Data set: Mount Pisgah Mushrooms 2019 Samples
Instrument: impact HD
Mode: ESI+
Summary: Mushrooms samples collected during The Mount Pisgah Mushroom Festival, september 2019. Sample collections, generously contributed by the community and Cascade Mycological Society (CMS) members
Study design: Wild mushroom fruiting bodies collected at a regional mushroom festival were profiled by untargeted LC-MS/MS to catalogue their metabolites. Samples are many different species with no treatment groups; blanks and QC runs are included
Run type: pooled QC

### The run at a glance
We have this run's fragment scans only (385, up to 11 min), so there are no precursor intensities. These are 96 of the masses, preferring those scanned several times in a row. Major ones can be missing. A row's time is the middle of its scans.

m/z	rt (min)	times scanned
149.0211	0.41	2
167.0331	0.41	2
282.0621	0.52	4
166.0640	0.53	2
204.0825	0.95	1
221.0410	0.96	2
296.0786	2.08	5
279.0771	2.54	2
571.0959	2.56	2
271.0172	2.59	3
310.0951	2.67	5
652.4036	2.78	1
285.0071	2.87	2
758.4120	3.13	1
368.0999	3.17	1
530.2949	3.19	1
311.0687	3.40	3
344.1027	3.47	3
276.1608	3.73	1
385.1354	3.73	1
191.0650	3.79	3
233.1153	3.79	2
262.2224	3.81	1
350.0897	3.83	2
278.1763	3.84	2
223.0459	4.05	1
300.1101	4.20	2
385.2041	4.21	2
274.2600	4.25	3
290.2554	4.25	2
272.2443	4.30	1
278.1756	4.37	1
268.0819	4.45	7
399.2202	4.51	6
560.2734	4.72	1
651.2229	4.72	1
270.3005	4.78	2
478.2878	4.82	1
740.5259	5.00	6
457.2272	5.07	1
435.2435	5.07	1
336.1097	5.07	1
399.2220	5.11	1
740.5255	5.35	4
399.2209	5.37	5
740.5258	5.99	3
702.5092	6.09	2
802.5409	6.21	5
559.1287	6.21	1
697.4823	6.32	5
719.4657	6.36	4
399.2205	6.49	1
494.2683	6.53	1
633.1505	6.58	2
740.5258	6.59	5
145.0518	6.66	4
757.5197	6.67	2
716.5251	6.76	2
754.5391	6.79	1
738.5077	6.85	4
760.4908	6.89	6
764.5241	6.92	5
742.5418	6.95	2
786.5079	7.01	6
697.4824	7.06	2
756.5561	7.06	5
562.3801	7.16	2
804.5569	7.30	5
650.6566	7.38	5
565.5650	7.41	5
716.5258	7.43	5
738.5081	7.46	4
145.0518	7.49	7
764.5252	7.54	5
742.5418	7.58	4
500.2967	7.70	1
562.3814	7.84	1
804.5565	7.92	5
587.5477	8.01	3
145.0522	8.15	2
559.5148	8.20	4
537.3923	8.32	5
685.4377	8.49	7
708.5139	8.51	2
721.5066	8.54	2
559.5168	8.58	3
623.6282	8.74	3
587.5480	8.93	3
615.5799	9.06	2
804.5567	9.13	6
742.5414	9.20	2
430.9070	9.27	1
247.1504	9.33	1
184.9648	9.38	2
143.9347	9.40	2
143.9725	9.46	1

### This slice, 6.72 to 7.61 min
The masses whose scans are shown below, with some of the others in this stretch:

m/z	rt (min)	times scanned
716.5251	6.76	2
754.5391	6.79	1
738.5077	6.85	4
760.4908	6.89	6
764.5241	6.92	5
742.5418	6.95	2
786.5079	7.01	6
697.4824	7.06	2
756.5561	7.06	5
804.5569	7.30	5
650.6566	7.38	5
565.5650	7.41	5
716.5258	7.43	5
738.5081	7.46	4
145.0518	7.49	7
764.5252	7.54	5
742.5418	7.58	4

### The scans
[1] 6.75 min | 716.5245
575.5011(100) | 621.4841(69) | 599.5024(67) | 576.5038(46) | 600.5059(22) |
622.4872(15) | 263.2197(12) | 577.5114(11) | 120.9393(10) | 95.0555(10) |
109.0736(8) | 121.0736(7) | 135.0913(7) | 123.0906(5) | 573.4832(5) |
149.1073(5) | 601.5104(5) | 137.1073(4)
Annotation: Level 3: PE 34:2 | C39H74NO8P | [M+H]+. Sum composition; the individual chains are not resolved.
Assigned peaks:
  575.5011 C37H67O4+
  621.4841 C34H70O7P+

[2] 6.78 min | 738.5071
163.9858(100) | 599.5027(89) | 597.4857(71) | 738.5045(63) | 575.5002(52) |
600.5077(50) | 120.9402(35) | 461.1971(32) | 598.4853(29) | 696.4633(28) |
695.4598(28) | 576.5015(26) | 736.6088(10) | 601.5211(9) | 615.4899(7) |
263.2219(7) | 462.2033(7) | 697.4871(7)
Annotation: Composition C39H74NNaO8P+; not identified further. Estimated probability 0.93. Likely class: Glycerophospholipids. This ion alone may not settle the call.
Assigned peaks:
  263.2219 C14H31O4+
  599.5027 C37H68NaO4+
  615.4899 C37H69NaO3P+
  695.4598 C37H69NaO8P+
  738.5045 C39H74NNaO8P+ precursor

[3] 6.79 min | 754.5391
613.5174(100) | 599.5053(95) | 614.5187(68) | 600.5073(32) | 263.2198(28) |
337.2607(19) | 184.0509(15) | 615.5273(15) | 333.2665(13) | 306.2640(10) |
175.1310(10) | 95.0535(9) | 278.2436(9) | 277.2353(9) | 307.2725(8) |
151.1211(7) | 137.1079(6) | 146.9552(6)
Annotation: Lipid: PE 37:4 (C42H76NO8P, [M+H]+). Sum composition; the individual chains are not resolved.
Assigned peaks:
  184.0509 C12H8O2+•
  306.2640 C16H36NO4+
  333.2665 C21H35NO2+•
  337.2607 C20H35NO3+•
  599.5053 C39H67O4+
  613.5174 C40H69O4+

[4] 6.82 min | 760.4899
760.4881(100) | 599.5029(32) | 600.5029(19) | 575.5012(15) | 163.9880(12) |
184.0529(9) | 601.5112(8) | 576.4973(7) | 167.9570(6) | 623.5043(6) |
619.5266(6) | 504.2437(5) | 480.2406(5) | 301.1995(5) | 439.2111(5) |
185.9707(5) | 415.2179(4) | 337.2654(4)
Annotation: Ion formula probably C41H72NNaO8P+. This ion alone may not settle the call. Estimated probability 0.68.

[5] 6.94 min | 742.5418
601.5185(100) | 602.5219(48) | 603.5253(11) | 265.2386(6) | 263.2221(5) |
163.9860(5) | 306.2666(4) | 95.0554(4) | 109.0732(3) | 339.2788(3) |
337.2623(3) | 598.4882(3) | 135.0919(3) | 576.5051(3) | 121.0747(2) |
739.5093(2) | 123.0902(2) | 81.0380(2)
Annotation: Level 3: PE 36:3 | C41H76NO8P | [M+H]+. Only the total of carbons and double bonds is known.
Assigned peaks:
  263.2221 C14H31O4+
  601.5185 C39H69O4+

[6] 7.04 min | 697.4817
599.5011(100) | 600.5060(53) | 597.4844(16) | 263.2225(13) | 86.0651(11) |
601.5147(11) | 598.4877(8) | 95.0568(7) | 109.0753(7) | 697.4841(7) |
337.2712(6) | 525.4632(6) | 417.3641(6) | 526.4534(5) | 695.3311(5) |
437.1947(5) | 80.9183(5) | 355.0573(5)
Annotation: Ion C39H70O8P+, likely [M+H]+ of C39H69O8P; structure open. Estimated probability 0.92. Likely class: Glycerophospholipids.
Assigned peaks:
  263.2225 C14H31O4+
  597.4844 C39H65O4+
  599.5011 C39H67O4+
  697.4841 C39H70O8P+ precursor

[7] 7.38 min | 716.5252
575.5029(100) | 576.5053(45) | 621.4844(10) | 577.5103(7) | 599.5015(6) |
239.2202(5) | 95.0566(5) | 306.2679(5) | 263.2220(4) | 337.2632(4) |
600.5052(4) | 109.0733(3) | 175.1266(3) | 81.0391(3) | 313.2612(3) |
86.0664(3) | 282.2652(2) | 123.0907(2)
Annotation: PE 34:2, C39H74NO8P, [M+H]+; phosphatidylethanolamine by its class-specific fragments. Sum composition; the individual chains are not resolved.
Assigned peaks:
  575.5029 C37H67O4+
  621.4844 C34H70O7P+

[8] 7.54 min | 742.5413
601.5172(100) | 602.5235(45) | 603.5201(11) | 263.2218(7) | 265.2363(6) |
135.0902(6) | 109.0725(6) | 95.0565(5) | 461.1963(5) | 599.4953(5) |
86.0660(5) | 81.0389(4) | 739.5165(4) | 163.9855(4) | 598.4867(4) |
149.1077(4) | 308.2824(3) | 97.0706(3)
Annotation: [M+H]+ of PE 36:3, C41H76NO8P (rule-based lipid annotation).
Assigned peaks:
  263.2218 C14H31O4+
  601.5172 C39H69O4+

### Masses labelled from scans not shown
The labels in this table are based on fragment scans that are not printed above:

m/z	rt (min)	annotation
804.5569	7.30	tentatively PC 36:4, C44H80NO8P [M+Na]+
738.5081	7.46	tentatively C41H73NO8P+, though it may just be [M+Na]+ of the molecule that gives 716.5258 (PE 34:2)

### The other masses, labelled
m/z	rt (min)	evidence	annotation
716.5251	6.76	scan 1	PE 34:2, C39H74NO8P [M+H]+
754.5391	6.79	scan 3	PE 37:4, C42H76NO8P [M+H]+
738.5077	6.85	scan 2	probably C39H74NNaO8P+
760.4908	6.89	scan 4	tentatively C41H72NNaO8P+
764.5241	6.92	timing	probably [M+Na]+ of the molecule that gives 742.5418 (PE 36:3)
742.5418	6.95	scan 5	PE 36:3, C41H76NO8P [M+H]+
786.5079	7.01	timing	probably [M+2Na-H]+ of the molecule that gives 742.5418 (PE 36:3)
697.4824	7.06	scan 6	probably C39H69O8P [M+H]+
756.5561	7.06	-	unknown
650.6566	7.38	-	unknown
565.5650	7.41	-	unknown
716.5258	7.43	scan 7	PE 34:2, C39H74NO8P [M+H]+
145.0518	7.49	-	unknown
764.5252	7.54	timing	probably [M+Na]+ of the molecule that gives 742.5418 (PE 36:3)
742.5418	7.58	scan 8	PE 36:3, C41H76NO8P [M+H]+

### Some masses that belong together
- At 6.95 min, 3 masses probably come from one molecule, PE 36:3 (C41H76NO8P): 742.5418 [M+H]+, 764.5241 [M+Na]+ and 786.5079 [M+2Na-H]+.
- At 7.58 min, 2 masses probably come from one molecule, PE 36:3 (C41H76NO8P): 742.5418 [M+H]+ and 764.5252 [M+Na]+.